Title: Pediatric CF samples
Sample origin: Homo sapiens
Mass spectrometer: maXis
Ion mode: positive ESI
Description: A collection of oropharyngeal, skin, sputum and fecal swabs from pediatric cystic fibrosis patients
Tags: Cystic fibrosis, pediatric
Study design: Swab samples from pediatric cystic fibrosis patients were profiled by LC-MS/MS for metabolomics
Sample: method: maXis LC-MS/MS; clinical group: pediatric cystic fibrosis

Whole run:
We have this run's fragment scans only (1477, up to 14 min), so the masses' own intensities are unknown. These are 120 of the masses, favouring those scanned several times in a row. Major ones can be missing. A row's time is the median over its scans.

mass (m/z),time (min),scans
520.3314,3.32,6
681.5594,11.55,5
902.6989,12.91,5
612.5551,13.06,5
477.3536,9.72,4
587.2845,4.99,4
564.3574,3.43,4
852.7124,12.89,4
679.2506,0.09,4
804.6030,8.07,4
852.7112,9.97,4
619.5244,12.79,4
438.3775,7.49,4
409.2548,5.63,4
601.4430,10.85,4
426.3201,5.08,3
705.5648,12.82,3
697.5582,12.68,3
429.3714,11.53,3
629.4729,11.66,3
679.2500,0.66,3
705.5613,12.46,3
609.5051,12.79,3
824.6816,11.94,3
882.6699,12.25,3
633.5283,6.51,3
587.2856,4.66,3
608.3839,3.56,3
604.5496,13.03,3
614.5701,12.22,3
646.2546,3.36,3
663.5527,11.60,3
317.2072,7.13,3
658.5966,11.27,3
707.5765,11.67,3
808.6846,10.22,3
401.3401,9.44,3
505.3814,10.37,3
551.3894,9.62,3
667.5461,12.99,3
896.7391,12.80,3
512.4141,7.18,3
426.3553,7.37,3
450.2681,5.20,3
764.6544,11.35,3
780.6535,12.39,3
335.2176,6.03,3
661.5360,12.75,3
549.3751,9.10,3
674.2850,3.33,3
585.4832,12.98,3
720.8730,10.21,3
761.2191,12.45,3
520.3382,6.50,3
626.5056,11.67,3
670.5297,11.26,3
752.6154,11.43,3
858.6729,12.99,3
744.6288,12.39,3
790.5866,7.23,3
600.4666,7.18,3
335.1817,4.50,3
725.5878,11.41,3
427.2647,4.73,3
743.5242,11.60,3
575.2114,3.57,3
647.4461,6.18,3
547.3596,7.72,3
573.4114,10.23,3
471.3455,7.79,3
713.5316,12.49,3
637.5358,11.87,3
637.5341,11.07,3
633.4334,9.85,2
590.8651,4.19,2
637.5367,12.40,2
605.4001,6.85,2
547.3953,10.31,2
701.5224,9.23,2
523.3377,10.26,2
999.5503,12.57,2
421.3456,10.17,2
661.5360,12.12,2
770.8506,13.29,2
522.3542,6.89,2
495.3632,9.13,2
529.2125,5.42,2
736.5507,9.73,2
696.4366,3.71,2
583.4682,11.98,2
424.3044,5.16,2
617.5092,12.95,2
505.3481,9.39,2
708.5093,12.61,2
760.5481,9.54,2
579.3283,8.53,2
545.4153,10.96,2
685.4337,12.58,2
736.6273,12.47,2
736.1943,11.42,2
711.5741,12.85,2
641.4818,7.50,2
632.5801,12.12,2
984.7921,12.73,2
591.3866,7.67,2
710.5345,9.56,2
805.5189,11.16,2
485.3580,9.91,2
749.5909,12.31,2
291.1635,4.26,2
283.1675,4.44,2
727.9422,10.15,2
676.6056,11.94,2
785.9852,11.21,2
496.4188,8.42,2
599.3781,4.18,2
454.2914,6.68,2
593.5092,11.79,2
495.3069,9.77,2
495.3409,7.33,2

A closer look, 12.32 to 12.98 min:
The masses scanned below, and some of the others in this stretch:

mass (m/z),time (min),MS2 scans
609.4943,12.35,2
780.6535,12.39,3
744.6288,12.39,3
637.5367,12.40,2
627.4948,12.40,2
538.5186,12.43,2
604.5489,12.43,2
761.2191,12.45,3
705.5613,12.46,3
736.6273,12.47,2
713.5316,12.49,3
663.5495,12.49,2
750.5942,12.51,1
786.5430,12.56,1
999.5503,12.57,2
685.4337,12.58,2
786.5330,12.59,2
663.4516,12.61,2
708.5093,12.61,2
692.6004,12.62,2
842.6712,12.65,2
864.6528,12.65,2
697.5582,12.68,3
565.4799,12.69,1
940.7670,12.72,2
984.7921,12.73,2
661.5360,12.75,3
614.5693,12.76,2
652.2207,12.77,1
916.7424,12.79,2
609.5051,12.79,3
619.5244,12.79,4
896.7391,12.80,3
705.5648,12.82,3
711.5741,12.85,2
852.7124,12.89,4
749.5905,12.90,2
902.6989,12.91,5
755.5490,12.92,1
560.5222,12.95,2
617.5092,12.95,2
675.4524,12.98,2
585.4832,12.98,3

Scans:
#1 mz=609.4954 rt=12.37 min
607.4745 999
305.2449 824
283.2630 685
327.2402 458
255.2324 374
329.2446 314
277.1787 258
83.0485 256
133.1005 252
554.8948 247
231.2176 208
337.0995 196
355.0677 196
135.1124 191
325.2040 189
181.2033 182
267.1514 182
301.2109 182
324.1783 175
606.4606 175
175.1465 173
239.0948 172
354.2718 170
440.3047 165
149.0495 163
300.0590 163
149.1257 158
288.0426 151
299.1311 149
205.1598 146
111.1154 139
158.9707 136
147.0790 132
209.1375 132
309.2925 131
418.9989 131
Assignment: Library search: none. No formula scored well. Low-mass fragments fit 135.1124 C5H15N2O2+, 133.1005 C10H13+.

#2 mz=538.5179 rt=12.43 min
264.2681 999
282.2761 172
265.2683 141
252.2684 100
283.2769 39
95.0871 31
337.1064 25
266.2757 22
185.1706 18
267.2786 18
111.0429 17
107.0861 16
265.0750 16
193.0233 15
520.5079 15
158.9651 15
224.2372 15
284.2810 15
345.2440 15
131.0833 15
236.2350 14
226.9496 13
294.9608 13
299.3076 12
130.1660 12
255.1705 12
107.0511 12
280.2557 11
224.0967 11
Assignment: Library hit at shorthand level: Cer 18:1;O2/16:0 | C34H67NO3 | [M+H]+. Class: ceramide.
Peaks: 520.5079 = C34H66NO2+ | 264.2681 = C18H34N+ | 252.2684 = C17H34N+

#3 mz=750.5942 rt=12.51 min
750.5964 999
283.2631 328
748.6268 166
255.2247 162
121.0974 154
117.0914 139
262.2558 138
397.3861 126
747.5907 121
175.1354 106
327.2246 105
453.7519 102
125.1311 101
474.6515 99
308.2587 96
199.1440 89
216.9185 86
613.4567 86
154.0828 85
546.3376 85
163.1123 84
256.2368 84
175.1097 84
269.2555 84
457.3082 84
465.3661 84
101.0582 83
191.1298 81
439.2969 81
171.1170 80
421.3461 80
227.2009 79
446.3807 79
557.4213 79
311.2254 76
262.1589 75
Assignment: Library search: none. No formula scored well. Low-mass fragments fit 171.1170 C13H15+, 163.1123 C11H15O+, 121.0974 C4H13N2O2+, 117.0914 C6H13O2+.

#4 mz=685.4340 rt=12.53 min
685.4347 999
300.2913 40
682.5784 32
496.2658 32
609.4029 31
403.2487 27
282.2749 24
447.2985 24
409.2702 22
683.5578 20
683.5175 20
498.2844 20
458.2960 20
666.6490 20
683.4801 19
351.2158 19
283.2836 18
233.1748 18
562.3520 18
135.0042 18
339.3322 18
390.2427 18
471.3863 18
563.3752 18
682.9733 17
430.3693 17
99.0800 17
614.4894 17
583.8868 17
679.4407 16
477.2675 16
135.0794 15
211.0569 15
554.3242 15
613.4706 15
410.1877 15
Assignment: Ion formula probably C42H63NaO4P+. Another ion of the same compound would help confirm this.

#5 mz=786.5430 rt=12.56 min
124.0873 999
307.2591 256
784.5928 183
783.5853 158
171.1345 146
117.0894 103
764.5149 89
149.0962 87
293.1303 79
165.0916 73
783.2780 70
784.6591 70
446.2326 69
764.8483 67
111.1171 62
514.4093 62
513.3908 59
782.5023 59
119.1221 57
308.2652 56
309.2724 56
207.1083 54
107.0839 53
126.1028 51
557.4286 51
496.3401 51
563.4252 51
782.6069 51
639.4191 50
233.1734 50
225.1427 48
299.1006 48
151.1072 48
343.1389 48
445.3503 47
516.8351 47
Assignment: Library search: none. No formula scored well. Low-mass fragments fit 165.0916 C10H13O2+, 149.0962 C10H13O+, 111.1171 C8H15+.

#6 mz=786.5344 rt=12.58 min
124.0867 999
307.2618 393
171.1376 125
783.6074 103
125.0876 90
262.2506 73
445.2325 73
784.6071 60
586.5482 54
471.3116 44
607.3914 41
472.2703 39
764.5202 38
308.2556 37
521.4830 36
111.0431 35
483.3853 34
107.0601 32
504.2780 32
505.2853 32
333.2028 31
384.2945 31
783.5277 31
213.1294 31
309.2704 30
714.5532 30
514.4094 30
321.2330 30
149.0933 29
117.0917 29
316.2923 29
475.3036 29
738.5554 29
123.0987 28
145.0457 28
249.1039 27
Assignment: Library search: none. No formula scored well. Low-mass fragments fit 171.1376 C10H19O2+, 124.0867 C6H10N3+.

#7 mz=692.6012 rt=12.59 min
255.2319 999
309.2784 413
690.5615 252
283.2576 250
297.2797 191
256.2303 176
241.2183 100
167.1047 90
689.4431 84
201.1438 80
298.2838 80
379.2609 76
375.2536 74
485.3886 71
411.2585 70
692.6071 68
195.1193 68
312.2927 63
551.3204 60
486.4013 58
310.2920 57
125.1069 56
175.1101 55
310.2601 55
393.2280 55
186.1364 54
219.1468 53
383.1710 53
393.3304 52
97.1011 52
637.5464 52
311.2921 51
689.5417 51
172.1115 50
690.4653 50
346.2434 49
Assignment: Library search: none. No formula scored well. Low-mass fragments fit 125.1069 C7H13N2+, 97.1011 C7H13+.

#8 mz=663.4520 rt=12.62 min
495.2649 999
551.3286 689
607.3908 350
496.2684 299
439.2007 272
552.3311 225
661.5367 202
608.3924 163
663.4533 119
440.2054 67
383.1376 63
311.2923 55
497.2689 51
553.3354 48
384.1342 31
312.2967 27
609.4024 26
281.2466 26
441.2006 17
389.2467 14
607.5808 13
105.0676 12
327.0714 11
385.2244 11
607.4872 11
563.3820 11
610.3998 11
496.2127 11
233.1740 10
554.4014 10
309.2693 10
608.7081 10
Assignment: [M+H]+, C42H63O4P, CC(C)(C)c1ccc(OP(=O)(Oc2ccc(C(C)(C)C)cc2C(C)(C)C)Oc2ccc(C(C)(C)C)cc2C(C)(C)C)c(C(C)(C)C)c1, Tris(2,4-di-tert-butylphenyl)phosphate [level 2]. Belongs to Organic acids and derivatives / Organic phosphoric acids and derivatives.
Peaks: 663.4533 = C42H64O4P+ precursor | 607.3908 = C38H56O4P+ | 551.3286 = C34H48O4P+ | 495.2649 = C30H40O4P+ | 439.2007 = C26H32O4P+

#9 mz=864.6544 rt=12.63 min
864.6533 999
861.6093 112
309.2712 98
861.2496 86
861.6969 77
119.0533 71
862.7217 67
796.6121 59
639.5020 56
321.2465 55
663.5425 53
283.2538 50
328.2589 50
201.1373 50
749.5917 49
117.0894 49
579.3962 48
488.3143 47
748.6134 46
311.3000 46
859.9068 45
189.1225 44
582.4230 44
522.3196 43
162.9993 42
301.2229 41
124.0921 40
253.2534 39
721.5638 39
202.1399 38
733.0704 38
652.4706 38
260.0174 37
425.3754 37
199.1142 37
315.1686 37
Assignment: Ion formula probably C48H91NNaO10+. Another ion of the same compound would help confirm this.

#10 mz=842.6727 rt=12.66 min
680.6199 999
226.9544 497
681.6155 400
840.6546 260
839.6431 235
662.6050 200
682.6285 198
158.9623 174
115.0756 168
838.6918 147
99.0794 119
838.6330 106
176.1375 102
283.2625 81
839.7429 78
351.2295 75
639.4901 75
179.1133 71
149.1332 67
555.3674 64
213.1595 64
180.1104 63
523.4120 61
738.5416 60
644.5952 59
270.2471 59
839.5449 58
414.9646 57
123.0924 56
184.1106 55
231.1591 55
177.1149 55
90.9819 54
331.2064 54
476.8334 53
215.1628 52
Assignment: Ion formula probably C48H92NO10+. This scan alone may not settle the call.
Peaks: 681.6155 = C46H81O3+ | 680.6199 = C42H82NO5+ | 662.6050 = C42H80NO4+ | 644.5952 = C42H78NO3+ | 331.2064 = C24H27O+ | 283.2625 = C18H35O2+ | 231.1591 = C12H23O4+ | 149.1332 = C11H17+ | 115.0756 = C6H11O2+ | 99.0794 = C6H11O+

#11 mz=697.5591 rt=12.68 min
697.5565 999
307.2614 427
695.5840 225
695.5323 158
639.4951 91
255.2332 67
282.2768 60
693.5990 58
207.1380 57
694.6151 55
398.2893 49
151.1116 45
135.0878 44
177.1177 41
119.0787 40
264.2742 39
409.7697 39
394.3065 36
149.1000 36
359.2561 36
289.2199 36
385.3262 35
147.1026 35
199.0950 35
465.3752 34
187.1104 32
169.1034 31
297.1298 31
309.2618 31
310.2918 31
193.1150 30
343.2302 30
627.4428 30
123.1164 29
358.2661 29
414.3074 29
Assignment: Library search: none. No formula scored well. Low-mass fragments fit 151.1116 C10H15O+, 123.1164 C9H15+.

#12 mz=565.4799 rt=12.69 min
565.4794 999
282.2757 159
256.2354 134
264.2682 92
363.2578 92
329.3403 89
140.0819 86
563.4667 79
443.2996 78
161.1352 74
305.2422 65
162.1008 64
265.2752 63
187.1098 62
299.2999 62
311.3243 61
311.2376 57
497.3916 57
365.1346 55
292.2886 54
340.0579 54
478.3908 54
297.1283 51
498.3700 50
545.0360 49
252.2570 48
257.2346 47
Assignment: Ion formula probably C33H66NaO5+. Another ion of the same compound would help confirm this.

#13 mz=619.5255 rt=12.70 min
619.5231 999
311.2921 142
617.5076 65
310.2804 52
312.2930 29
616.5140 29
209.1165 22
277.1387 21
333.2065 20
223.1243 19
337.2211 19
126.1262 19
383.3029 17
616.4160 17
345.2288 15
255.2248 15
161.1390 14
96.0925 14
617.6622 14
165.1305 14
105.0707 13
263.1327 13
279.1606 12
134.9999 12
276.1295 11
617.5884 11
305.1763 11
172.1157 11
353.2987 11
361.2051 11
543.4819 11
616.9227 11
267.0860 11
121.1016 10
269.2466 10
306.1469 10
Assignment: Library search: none. No formula scored well. Low-mass fragments fit 161.1390 C6H17N4O+, 121.1016 C9H13+.

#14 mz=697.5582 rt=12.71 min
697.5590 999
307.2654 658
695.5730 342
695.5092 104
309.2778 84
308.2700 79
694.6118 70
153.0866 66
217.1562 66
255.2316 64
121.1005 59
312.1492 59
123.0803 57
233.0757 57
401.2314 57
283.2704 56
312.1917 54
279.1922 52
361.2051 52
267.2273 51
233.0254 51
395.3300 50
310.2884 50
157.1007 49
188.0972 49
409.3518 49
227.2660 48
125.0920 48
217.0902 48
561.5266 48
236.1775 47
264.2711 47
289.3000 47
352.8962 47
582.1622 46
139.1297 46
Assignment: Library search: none. No formula scored well. Low-mass fragments fit 157.1007 C12H13+, 123.0803 C8H11O+, 121.1005 C9H13+.

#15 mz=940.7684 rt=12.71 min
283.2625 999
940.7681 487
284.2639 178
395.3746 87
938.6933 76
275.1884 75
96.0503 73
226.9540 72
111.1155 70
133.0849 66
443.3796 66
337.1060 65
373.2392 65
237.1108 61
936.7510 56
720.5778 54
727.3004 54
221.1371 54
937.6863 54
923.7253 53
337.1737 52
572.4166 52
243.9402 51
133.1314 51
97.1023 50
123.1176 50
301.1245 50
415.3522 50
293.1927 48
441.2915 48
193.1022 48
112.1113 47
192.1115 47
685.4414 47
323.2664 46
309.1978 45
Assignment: Likely the lipid PA 52:3 (C55H103O8P, [M+NH4]+).
Peaks: 940.7681 = C55H107NO8P+ precursor | 283.2625 = C18H35O2+ | 237.1108 = C13H17O4+ | 123.1176 = C9H15+

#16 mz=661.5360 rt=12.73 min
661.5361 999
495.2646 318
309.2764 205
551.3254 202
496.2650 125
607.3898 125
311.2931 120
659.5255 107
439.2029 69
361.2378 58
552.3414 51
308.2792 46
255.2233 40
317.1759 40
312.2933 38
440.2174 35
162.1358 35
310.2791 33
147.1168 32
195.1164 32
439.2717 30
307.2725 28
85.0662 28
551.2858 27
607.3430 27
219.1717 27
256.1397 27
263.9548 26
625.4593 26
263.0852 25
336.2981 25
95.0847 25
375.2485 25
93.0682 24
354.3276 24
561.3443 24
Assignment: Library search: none. No formula scored well. Low-mass fragments fit 147.1168 C11H15+, 95.0847 C7H11+.

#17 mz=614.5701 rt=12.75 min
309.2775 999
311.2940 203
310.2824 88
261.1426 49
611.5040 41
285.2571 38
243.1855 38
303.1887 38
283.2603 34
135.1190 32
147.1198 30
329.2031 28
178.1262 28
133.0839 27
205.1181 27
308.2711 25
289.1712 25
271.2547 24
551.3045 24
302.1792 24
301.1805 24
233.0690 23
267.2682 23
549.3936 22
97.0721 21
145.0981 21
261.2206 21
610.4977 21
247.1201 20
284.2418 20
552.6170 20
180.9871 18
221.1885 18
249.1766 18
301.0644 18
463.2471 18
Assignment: Likely formula C37H72O5 ([M+NH4]+, ion C37H76NO5+).
Peaks: 311.2940 = C20H39O2+ | 309.2775 = C20H37O2+

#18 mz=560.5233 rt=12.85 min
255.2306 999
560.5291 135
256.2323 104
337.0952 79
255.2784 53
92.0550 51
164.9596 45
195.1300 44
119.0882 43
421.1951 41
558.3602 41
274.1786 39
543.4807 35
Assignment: Likely formula C33H66O5 ([M+NH4]+, ion C33H70NO5+). This scan alone may not settle the call.
Peaks: 560.5291 = C33H70NO5+ precursor | 255.2306 = C16H31O2+

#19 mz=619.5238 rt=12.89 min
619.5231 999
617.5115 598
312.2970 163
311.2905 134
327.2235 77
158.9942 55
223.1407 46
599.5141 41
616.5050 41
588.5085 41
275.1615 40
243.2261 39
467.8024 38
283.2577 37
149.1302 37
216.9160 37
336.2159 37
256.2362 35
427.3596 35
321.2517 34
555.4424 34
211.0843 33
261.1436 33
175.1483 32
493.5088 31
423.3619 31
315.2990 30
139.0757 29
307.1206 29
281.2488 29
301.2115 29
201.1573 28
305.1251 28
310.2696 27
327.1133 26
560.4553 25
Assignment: Comes out with scan 17, and the two masses fit one molecule, C37H72O5, as [M+NH4]+ there and [M+Na]+ here. That would make the ion C37H72NaO5+.

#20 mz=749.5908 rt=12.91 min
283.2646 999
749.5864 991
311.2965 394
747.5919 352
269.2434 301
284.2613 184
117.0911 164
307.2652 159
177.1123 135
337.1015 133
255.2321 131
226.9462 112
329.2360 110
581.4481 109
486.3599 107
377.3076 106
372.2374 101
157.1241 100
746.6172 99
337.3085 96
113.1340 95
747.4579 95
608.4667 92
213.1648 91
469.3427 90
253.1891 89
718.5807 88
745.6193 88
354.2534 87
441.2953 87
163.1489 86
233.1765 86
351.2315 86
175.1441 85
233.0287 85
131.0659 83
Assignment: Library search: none. No formula scored well. Low-mass fragments fit 117.0911 C6H13O2+.

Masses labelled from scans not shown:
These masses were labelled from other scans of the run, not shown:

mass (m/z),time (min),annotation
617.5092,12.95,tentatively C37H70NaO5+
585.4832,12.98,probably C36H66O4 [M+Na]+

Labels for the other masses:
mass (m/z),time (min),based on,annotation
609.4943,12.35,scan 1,not assigned
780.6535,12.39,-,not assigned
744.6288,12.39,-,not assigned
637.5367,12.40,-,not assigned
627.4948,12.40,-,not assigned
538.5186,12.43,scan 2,"putatively Cer 18:1;O2/16:0, C34H67NO3 [M+H]+"
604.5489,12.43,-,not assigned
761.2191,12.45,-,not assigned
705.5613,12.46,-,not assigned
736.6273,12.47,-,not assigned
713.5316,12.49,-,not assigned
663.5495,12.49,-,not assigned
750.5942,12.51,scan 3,not assigned
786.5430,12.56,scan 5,not assigned
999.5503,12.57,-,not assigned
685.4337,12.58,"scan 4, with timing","probably [M+Na]+ of the molecule that gives 663.4516 (putatively Tris(2,4-di-tert-butylphenyl)phosphate), usually a lab contaminant"
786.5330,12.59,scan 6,not assigned
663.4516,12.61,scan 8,"putatively Tris(2,4-di-tert-butylphenyl)phosphate, C42H63O4P [M+H]+, usually a lab contaminant"
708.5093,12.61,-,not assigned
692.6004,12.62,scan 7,not assigned
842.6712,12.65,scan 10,tentatively C48H92NO10+
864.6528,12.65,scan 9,tentatively C48H91NNaO10+
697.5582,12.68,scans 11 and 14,not assigned
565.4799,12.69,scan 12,tentatively C33H66NaO5+
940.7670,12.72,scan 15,"likely PA 52:3, C55H103O8P [M+NH4]+"
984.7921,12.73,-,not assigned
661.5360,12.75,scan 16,not assigned
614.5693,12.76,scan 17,probably C37H72O5 [M+NH4]+
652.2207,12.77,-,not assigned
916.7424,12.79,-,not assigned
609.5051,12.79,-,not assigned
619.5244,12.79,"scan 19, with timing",probably [M+Na]+ of the molecule that gives 614.5693 (C37H72O5)
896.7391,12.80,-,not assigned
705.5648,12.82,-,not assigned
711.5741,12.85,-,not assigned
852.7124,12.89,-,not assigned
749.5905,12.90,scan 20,not assigned
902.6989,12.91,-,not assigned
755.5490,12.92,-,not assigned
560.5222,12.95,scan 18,probably C33H66O5 [M+NH4]+
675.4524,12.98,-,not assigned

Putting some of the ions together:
- At 12.61 min, 2 masses probably come from one molecule, putatively Tris(2,4-di-tert-butylphenyl)phosphate (C42H63O4P), usually a lab contaminant: 663.4516 [M+H]+ and 685.4337 [M+Na]+.
- At 12.76 min, 2 masses probably come from one molecule, C37H72O5: 614.5693 [M+NH4]+ and 619.5244 [M+Na]+.